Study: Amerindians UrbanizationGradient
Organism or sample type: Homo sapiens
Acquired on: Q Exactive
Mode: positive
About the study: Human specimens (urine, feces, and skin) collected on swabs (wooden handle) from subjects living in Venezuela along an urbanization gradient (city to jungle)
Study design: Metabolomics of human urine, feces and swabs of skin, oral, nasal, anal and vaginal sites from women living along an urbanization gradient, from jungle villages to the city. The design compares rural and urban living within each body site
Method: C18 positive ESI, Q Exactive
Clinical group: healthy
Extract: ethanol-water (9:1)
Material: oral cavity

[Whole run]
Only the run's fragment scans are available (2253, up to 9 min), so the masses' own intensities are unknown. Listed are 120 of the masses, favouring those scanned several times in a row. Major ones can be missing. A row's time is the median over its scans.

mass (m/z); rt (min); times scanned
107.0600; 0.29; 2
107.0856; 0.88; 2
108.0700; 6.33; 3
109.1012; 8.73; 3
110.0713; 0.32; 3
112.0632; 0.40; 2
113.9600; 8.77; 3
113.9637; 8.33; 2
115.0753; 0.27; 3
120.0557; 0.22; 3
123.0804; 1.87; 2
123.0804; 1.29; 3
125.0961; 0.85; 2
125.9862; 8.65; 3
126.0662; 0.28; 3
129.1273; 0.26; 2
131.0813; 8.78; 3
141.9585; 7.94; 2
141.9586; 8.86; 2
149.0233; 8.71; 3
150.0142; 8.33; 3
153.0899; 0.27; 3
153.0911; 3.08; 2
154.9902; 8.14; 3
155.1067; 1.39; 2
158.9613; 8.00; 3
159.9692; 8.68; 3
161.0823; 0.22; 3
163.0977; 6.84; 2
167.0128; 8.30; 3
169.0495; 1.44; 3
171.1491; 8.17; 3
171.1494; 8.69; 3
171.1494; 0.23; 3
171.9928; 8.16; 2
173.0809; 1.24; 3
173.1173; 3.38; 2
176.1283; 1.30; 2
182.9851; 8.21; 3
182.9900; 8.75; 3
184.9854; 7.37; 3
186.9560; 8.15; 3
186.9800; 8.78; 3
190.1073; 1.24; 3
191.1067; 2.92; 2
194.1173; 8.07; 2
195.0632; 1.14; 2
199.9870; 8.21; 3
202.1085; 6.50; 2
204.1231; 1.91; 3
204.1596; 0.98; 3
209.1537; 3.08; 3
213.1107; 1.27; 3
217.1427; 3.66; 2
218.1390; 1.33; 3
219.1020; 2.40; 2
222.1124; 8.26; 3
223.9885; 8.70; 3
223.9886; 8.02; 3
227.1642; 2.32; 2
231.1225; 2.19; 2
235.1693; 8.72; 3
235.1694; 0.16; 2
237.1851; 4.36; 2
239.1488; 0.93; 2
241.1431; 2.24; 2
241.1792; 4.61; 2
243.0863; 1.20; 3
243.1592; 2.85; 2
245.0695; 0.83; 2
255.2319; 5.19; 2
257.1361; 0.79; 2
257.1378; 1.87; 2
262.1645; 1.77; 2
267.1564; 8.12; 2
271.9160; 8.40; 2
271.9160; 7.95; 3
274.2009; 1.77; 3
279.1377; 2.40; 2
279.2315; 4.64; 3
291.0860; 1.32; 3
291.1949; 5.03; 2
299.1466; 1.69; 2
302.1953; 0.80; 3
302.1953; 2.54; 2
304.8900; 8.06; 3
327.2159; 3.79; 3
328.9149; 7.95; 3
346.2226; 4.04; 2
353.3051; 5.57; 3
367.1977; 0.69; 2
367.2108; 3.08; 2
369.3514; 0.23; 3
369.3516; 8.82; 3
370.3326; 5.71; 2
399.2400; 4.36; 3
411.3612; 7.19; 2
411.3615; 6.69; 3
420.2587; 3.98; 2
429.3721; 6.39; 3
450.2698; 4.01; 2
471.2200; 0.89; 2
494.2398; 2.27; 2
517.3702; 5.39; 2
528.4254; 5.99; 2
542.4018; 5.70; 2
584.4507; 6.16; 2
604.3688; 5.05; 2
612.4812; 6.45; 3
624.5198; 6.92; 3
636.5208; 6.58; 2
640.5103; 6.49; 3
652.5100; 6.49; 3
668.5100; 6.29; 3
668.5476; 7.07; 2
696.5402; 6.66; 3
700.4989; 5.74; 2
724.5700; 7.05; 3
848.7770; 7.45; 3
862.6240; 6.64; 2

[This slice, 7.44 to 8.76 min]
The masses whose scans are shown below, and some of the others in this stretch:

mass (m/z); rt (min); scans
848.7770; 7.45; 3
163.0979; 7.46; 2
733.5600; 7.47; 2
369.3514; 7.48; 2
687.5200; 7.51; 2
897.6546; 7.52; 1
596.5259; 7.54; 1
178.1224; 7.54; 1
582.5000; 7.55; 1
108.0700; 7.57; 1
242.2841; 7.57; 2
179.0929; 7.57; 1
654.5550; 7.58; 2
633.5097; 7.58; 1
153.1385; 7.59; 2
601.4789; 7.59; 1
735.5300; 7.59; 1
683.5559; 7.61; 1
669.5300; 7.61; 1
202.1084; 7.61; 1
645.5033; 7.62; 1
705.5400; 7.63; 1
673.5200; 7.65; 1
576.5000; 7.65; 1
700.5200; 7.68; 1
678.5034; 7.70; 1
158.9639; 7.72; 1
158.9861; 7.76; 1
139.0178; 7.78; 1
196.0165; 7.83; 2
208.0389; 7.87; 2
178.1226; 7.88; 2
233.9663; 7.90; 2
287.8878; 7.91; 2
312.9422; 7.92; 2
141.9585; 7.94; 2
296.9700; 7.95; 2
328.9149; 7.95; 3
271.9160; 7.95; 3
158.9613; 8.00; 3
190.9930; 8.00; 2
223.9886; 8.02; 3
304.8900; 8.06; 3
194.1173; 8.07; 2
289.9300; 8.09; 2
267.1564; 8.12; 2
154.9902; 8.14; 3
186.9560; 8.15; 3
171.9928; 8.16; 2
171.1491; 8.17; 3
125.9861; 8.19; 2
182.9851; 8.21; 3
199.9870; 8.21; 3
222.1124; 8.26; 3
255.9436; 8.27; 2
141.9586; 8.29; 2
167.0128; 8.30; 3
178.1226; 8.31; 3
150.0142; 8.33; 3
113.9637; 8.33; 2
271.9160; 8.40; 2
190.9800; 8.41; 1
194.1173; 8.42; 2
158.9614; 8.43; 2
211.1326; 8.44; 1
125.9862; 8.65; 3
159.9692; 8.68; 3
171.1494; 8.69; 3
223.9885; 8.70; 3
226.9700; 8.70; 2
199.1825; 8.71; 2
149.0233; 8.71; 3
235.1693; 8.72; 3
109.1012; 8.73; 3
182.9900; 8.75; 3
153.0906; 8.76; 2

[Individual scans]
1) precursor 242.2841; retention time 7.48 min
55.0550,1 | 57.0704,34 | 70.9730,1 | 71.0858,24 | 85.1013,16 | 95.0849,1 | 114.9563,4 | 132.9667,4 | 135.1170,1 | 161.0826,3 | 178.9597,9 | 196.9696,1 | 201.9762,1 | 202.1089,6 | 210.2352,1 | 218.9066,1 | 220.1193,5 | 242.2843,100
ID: Composition C16H36N+; not identified further.
Peaks:
m/z 57.0704 C4H9+
m/z 71.0858 C5H11+
m/z 85.1013 C6H13+
m/z 242.2843 precursor

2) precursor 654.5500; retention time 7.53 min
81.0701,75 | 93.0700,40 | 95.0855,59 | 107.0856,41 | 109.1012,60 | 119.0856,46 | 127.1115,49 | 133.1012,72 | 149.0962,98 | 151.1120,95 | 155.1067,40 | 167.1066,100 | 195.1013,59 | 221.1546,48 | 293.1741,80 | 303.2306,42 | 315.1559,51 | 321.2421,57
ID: Low-mass fragments fit 155.1067 C9H15O2+, 151.1120 C10H15O+, 149.0962 C10H13O+, 119.0856 C9H11+, 109.1012 C8H13+, 107.0856 C8H11+, 95.0855 C7H11+, 93.0700 C7H9+, 81.0701 C6H9+. No formula scored well. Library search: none.

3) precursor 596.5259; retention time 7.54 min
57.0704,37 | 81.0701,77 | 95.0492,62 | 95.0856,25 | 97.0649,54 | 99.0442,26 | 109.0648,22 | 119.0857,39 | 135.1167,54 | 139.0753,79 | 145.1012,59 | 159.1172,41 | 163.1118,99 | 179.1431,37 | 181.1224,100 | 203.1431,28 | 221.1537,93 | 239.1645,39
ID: Ranked ion formulas (unconfirmed): C36H70NO5+, score 0.89. If right, neutral C36H66O5, [M+NH4]+. Under C36H70NO5+: assigned product ions: 239.1645 C14H23O3+, 221.1537 C14H21O2+, 203.1431 C14H19O+, 181.1224 C11H17O2+, 179.1431 C12H19O+, 163.1118 C11H15O+, 159.1172 C12H15+, 145.1012 C11H13+, 139.0753 C8H11O2+, 135.1167 C10H15+, 119.0857 C9H11+, 109.0648 C7H9O+, 99.0442 C5H7O2+, 97.0649 C6H9O+, 95.0856 C7H11+, 95.0492 C6H7O+, 81.0701 C6H9+, 57.0704 C4H9+. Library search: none.

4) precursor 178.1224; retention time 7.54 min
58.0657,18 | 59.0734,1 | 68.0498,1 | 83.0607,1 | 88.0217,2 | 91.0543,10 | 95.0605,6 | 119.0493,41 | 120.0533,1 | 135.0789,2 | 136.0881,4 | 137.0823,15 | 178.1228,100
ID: Composition C11H16NO+; not identified further.
Peaks:
m/z 58.0657 C3H8N+
m/z 91.0543 C7H7+
m/z 119.0493 C8H7O+
m/z 136.0881 C9H12O+•
m/z 178.1228 precursor
Structure candidates for C11H16NO [M]+, most likely first:
trimethyl(phenacyl)azanium, C[N+](C)(C)CC(=O)c1ccccc1: 45%
(4-formylphenyl)methyl-trimethylazanium, C[N+](C)(C)Cc1ccc(C=O)cc1: 7%
trimethyl-(2-oxo-1-phenylethyl)azanium, C[N+](C)(C)C(C=O)c1ccccc1: 4%
something else: 44%

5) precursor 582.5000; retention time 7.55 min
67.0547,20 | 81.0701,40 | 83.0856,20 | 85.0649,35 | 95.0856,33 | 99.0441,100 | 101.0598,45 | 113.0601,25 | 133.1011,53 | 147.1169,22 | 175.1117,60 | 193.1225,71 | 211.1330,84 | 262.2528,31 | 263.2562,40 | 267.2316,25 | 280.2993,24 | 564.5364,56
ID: Low-mass fragments fit 147.1169 C11H15+, 113.0601 C6H9O2+, 101.0598 C5H9O2+, 99.0441 C5H7O2+, 95.0856 C7H11+, 85.0649 C5H9O+, 83.0856 C6H11+, 81.0701 C6H9+, 67.0547 C5H7+. No formula scored well. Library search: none.

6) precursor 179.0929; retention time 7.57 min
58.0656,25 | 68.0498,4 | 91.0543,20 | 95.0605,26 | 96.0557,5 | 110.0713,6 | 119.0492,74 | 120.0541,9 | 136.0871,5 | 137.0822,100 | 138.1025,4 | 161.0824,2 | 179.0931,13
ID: Composition C8H11N4O+; not identified further.
Peaks:
m/z 58.0656 C3H8N+
m/z 68.0498 C4H6N+
m/z 95.0605 C5H7N2+
m/z 96.0557 C4H6N3+
m/z 110.0713 C5H8N3+
m/z 136.0871 C7H10N3+
m/z 137.0822 C6H9N4+
m/z 179.0931 precursor

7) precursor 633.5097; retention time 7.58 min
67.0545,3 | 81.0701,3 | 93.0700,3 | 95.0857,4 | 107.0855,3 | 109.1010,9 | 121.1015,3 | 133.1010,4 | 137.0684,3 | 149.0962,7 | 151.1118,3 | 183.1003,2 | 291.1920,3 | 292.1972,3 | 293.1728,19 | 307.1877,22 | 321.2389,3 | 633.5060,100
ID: Tentative composition C37H70NaO6+. A better scan would help confirm this.
Peaks:
m/z 67.0545 C5H7+
m/z 81.0701 C6H9+
m/z 93.0700 C7H9+
m/z 95.0857 C7H11+
m/z 107.0855 C8H11+
m/z 109.1010 C8H13+
m/z 149.0962 C10H13O+
m/z 151.1118 C10H15O+
m/z 183.1003 C8H16NaO3+
m/z 291.1920 C16H28NaO3+
m/z 293.1728 C15H26NaO4+
m/z 307.1877 C16H28NaO4+
m/z 321.2389 C18H34NaO3+
m/z 633.5060 precursor

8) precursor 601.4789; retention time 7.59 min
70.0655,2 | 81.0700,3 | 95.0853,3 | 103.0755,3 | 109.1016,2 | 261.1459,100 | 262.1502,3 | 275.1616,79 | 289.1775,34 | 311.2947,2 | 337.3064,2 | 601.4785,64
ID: Ranked ion formulas (unconfirmed): C33H65N2O7+, score 0.43. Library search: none.

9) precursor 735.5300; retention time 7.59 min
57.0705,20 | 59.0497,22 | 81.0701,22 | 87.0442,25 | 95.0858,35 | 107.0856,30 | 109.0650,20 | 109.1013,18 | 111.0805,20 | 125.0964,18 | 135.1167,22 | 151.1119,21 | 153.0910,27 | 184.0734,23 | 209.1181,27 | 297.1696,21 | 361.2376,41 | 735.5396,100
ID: Low-mass fragments fit 151.1119 C10H15O+, 135.1167 C10H15+, 111.0805 C7H11O+, 109.1013 C8H13+, 109.0650 C7H9O+, 107.0856 C8H11+, 95.0858 C7H11+, 87.0442 C4H7O2+, 81.0701 C6H9+, 59.0497 C3H7O+, 57.0705 C4H9+. Ranked ion formulas (unconfirmed): C43H76O7P+, score 0.28. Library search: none.

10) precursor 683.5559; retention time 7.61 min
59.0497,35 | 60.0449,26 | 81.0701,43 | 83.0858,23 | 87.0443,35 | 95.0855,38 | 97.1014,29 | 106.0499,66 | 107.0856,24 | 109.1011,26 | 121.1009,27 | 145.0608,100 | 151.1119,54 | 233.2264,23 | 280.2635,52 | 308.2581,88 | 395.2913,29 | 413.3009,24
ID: Low-mass fragments fit 151.1119 C10H15O+, 145.0608 C5H9N2O3+, 109.1011 C8H13+, 107.0856 C8H11+, 106.0499 C3H8NO3+, 97.1014 C7H13+, 95.0855 C7H11+, 87.0443 C4H7O2+, 83.0858 C6H11+, 81.0701 C6H9+, 60.0449 C2H6NO+, 59.0497 C3H7O+. Ranked ion formulas (unconfirmed): C39H75N2O7+, score 0.45. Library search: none.

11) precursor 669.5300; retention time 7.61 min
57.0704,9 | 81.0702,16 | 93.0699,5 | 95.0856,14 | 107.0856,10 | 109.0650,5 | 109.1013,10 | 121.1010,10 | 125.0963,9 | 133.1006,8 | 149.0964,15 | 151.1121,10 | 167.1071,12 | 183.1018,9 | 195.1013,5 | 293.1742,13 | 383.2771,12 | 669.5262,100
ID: Ranked ion formulas (unconfirmed): C39H73O8+, score 0.89. If right, neutral C39H72O8, [M+H]+. Under C39H73O8+: peaks explained: 293.1742 C17H25O4+, 195.1013 C11H15O3+, 183.1018 C10H15O3+, 167.1071 C10H15O2+, 151.1121 C10H15O+, 149.0964 C10H13O+, 109.1013 C8H13+, 109.0650 C7H9O+, 107.0856 C8H11+, 95.0856 C7H11+, 93.0699 C7H9+, 81.0702 C6H9+, 57.0704 C4H9+. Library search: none.

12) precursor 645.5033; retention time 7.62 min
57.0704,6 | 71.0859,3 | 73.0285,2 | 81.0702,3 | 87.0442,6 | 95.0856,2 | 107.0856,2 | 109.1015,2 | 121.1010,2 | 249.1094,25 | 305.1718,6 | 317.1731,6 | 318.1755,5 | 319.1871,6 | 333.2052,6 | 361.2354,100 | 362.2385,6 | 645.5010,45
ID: Low-mass fragments fit 87.0442 C4H7O2+, 57.0704 C4H9+. No formula scored well. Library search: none.

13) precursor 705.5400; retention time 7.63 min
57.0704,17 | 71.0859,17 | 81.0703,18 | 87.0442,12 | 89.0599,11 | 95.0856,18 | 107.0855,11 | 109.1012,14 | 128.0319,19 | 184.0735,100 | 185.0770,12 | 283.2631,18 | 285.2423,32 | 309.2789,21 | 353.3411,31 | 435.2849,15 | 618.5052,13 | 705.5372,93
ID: Low-mass fragments fit 109.1012 C8H13+, 107.0855 C8H11+, 95.0856 C7H11+, 89.0599 C4H9O2+, 87.0442 C4H7O2+, 81.0703 C6H9+, 71.0859 C5H11+, 57.0704 C4H9+. No formula scored well. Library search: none.

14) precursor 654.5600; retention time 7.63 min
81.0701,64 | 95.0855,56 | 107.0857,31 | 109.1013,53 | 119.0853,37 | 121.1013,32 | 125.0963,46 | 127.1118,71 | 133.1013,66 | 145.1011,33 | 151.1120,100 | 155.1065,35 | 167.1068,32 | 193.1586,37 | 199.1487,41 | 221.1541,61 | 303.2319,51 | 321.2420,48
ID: Low-mass fragments fit 151.1120 C10H15O+, 145.1011 C11H13+, 127.1118 C8H15O+, 119.0853 C9H11+, 109.1013 C8H13+, 107.0857 C8H11+, 95.0855 C7H11+, 81.0701 C6H9+. No formula scored well. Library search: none.

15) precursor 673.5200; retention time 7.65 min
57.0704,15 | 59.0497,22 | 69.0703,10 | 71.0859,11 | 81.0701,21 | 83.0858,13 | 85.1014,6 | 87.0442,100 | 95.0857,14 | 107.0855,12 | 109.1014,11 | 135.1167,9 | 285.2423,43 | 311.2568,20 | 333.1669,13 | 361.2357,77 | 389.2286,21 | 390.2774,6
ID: Low-mass fragments fit 135.1167 C10H15+, 109.1014 C8H13+, 107.0855 C8H11+, 95.0857 C7H11+, 87.0442 C4H7O2+, 85.1014 C6H13+, 83.0858 C6H11+, 81.0701 C6H9+, 71.0859 C5H11+, 69.0703 C5H9+, 59.0497 C3H7O+, 57.0704 C4H9+. No formula scored well. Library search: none.

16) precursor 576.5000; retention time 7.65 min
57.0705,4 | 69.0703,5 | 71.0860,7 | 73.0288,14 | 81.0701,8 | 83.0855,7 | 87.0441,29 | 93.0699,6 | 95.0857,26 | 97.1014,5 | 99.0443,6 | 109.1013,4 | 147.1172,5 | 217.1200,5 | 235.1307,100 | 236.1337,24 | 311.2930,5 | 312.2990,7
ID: Low-mass fragments fit 147.1172 C11H15+, 99.0443 C5H7O2+, 95.0857 C7H11+, 93.0699 C7H9+, 87.0441 C4H7O2+, 83.0855 C6H11+, 81.0701 C6H9+, 73.0288 C3H5O2+, 71.0860 C5H11+, 69.0703 C5H9+. No formula scored well. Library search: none.

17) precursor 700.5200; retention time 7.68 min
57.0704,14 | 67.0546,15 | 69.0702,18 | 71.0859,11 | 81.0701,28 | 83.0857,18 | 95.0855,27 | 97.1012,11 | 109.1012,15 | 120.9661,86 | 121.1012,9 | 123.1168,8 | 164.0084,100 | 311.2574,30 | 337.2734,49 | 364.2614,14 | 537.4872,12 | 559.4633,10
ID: Low-mass fragments fit 123.1168 C9H15+, 109.1012 C8H13+, 97.1012 C7H13+, 95.0855 C7H11+, 83.0857 C6H11+, 81.0701 C6H9+, 71.0859 C5H11+, 69.0702 C5H9+, 67.0546 C5H7+, 57.0704 C4H9+. No formula scored well. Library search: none.

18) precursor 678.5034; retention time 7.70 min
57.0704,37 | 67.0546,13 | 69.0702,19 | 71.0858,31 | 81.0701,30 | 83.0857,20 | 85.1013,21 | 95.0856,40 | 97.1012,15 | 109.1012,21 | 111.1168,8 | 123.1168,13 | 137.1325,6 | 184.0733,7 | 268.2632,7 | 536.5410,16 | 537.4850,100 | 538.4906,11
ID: Composition C36H73NO8P+; not identified further.
Peaks:
m/z 57.0704 C4H9+
m/z 67.0546 C5H7+
m/z 69.0702 C5H9+
m/z 71.0858 C5H11+
m/z 81.0701 C6H9+
m/z 83.0857 C6H11+
m/z 85.1013 C6H13+
m/z 95.0856 C7H11+
m/z 97.1012 C7H13+
m/z 109.1012 C8H13+
m/z 111.1168 C8H15+
m/z 123.1168 C9H15+
m/z 137.1325 C10H17+
m/z 184.0733 C5H15NO4P+
m/z 268.2632 C17H34NO+
m/z 536.5410 C35H70NO2+

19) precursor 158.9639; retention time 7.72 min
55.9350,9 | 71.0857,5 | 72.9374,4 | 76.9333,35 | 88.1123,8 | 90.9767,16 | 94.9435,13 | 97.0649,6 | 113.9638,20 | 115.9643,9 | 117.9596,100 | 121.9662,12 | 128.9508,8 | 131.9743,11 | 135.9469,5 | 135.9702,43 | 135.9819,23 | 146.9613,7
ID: Reads as salt cluster ion.

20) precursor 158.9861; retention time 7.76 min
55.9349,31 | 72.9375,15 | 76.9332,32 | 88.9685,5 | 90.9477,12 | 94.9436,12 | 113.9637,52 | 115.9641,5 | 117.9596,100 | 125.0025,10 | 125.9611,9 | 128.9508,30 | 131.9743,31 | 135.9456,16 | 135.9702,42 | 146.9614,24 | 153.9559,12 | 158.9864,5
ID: Reads as inorganic or metal-containing ion.

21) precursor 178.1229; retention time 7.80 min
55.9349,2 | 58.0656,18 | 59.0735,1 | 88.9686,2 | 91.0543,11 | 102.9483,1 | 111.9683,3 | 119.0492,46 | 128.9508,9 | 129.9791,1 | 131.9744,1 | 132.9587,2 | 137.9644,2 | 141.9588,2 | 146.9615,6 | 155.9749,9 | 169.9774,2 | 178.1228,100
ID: Composition C11H16NO+; not identified further.
Peaks:
m/z 58.0656 C3H8N+
m/z 91.0543 C7H7+
m/z 119.0492 C8H7O+
m/z 178.1228 precursor
Structure candidates for C11H16NO [M]+, most likely first:
(2-formylphenyl)methyl-trimethylazanium, C[N+](C)(C)Cc1ccccc1C=O: 28%
trimethyl(phenacyl)azanium, C[N+](C)(C)CC(=O)c1ccccc1: 17%
(3-formylphenyl)methyl-trimethylazanium, C[N+](C)(C)Cc1cccc(C=O)c1: 11%
(4-formylphenyl)methyl-trimethylazanium, C[N+](C)(C)Cc1ccc(C=O)cc1: 7%
something else: 37%

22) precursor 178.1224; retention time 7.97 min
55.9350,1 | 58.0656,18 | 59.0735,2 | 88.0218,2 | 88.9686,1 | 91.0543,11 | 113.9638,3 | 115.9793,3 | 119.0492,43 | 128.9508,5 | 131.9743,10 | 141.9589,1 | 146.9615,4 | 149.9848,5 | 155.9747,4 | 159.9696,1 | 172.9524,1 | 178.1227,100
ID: Composition C11H16NO+; not identified further.
Peaks:
m/z 58.0656 C3H8N+
m/z 91.0543 C7H7+
m/z 119.0492 C8H7O+
m/z 178.1227 precursor

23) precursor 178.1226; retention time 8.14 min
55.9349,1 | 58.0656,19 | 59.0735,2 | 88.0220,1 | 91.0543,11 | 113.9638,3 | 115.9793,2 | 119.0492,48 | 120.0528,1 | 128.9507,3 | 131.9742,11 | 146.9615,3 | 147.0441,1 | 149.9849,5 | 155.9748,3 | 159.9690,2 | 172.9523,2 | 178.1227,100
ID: Composition C11H16NO+; not identified further. Possibly formed in the source.
Peaks:
m/z 58.0656 C3H8N+
m/z 91.0543 C7H7+
m/z 119.0492 C8H7O+
m/z 178.1227 precursor

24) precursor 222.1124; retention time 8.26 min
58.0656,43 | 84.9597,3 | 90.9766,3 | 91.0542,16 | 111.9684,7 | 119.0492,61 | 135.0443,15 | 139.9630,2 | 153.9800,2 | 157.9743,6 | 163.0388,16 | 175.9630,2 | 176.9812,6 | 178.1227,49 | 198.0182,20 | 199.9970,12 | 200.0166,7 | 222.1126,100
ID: Composition C12H16NO3+; not identified further.
Peaks:
m/z 58.0656 C3H8N+
m/z 91.0542 C7H7+
m/z 119.0492 C8H7O+
m/z 135.0443 C8H7O2+
m/z 163.0388 C9H7O3+
m/z 178.1227 C11H16NO+
m/z 222.1126 precursor
Structure candidates for C12H16NO3 [M]+, most likely first:
C[N+](C)(C)CC(=O)c1ccc(C(=O)O)cc1 (in silico): 10%
C[N+](C)(C)C(C(=O)O)C(=O)c1ccccc1 (in silico): 10%
something else: 80%

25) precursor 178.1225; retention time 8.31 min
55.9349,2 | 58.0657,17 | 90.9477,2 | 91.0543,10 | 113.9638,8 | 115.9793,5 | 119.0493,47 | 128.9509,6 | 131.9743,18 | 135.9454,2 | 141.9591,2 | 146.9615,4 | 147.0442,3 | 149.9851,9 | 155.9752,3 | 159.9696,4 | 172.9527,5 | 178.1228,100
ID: Composition C11H16NO+; not identified further. Possibly formed in the source.
Peaks:
m/z 58.0657 C3H8N+
m/z 91.0543 C7H7+
m/z 119.0493 C8H7O+
m/z 178.1228 precursor

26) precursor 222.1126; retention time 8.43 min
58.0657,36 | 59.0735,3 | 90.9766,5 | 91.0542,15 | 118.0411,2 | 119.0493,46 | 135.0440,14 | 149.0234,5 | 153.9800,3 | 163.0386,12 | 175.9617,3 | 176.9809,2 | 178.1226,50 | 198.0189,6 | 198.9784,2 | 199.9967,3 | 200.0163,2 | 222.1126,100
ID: Composition C12H16NO3+; not identified further.
Peaks:
m/z 58.0657 C3H8N+
m/z 91.0542 C7H7+
m/z 119.0493 C8H7O+
m/z 135.0440 C8H7O2+
m/z 149.0234 C8H5O3+
m/z 163.0386 C9H7O3+
m/z 178.1226 C11H16NO+
m/z 222.1126 precursor
Structure candidates for C12H16NO3 [M]+, most likely first:
C[N+](C)(C)CC(=O)c1ccc(C(=O)O)cc1 (in silico): 10%
C[N+](C)(C)C(C(=O)O)C(=O)c1ccccc1 (in silico): 10%
something else: 80%

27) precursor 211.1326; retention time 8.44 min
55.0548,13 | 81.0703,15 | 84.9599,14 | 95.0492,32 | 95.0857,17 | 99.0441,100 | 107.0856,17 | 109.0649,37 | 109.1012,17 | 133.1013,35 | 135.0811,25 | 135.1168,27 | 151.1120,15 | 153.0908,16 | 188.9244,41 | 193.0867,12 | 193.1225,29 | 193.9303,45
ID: Ion C12H19O3+, likely [M+H]+ of C12H18O3; structure open.
Peaks:
m/z 55.0548 C4H7+
m/z 81.0703 C6H9+
m/z 95.0492 C6H7O+
m/z 95.0857 C7H11+
m/z 99.0441 C5H7O2+
m/z 107.0856 C8H11+
m/z 109.0649 C7H9O+
m/z 109.1012 C8H13+
m/z 135.0811 C9H11O+
m/z 135.1168 C10H15+
m/z 151.1120 C10H15O+
m/z 153.0908 C9H13O2+
m/z 193.1225 C12H17O2+

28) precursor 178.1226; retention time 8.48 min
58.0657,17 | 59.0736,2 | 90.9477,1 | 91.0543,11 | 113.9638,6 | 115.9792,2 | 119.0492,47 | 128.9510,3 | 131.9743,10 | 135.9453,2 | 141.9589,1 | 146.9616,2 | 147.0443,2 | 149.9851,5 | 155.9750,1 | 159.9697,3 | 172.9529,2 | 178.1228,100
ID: Composition C11H16NO+; not identified further. Possibly formed in the source.
Peaks:
m/z 58.0657 C3H8N+
m/z 91.0543 C7H7+
m/z 119.0492 C8H7O+
m/z 178.1228 precursor

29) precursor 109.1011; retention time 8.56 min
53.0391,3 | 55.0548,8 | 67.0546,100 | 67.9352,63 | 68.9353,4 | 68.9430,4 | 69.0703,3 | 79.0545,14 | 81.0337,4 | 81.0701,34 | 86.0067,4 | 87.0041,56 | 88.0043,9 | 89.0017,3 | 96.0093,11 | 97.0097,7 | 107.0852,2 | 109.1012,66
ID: Composition C8H13+; not identified further.
Peaks:
m/z 55.0548 C4H7+
m/z 67.0546 C5H7+
m/z 79.0545 C6H7+
m/z 81.0701 C6H9+
m/z 109.1012 precursor
Structure candidates for C8H12 [M+H]+, most likely first:
4-Vinylcyclohexene, C=CC1CC=CCC1: 6%
1,3-Octadiene, C1=CCCCCC=C1: 4%
something else: 90%

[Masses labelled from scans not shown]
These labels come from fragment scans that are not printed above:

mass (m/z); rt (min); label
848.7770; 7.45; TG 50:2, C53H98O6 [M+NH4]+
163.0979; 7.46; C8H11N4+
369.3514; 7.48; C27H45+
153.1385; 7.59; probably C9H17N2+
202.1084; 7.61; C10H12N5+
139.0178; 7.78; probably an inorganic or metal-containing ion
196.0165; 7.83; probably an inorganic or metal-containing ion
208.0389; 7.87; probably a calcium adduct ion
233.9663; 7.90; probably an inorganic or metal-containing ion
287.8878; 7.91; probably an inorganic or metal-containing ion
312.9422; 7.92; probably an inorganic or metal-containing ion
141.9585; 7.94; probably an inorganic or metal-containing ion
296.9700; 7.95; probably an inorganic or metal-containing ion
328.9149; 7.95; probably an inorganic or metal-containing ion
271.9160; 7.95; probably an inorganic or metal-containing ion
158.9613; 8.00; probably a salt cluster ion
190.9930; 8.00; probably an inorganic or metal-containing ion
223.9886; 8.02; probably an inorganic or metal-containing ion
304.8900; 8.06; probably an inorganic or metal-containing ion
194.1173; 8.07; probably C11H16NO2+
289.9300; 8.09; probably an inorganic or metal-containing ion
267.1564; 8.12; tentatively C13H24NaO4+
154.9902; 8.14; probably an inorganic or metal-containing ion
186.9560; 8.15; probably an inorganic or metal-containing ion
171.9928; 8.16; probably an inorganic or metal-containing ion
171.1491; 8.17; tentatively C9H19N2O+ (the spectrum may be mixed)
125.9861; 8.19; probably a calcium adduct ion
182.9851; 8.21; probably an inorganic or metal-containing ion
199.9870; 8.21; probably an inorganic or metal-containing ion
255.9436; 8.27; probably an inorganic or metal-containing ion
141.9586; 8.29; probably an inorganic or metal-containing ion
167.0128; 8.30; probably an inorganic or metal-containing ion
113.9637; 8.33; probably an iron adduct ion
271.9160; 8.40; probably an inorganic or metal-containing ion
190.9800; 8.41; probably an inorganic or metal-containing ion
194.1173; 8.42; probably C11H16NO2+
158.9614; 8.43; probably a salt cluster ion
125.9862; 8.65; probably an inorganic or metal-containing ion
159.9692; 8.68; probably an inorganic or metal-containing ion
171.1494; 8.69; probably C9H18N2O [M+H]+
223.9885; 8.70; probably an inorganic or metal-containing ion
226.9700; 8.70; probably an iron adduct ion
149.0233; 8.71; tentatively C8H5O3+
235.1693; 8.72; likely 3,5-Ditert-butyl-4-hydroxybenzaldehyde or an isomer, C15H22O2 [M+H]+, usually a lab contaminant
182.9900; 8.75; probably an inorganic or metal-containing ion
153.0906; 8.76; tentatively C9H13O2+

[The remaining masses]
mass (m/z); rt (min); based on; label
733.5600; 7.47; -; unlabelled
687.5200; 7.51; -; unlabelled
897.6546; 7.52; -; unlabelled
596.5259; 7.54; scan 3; unlabelled
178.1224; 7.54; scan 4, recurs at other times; C11H16NO+ (perhaps background, or a peak's tail)
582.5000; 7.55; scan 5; unlabelled
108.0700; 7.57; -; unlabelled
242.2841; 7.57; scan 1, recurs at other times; C16H36N+ (perhaps background, or a peak's tail)
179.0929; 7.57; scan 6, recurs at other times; C8H11N4O+ (perhaps background, or a peak's tail)
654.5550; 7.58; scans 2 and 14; unlabelled
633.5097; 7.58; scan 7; tentatively C37H70NaO6+
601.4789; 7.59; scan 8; unlabelled
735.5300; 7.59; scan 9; unlabelled
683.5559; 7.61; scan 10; unlabelled
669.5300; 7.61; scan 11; unlabelled
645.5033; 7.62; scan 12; unlabelled
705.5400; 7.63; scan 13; unlabelled
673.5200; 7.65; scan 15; unlabelled
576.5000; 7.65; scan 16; unlabelled
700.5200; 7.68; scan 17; unlabelled
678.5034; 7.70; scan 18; C36H73NO8P+
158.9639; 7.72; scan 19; probably a salt cluster ion
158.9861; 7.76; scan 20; probably an inorganic or metal-containing ion
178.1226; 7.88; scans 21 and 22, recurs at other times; C11H16NO+ (perhaps background, or a peak's tail)
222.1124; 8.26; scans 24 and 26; C12H16NO3+
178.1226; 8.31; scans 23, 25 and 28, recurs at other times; C11H16NO+ (perhaps background, or a peak's tail)
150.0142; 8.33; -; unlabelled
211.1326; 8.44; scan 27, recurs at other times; probably C12H18O3 [M+H]+ (perhaps background, or a peak's tail)
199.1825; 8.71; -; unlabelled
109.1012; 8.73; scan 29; C8H13+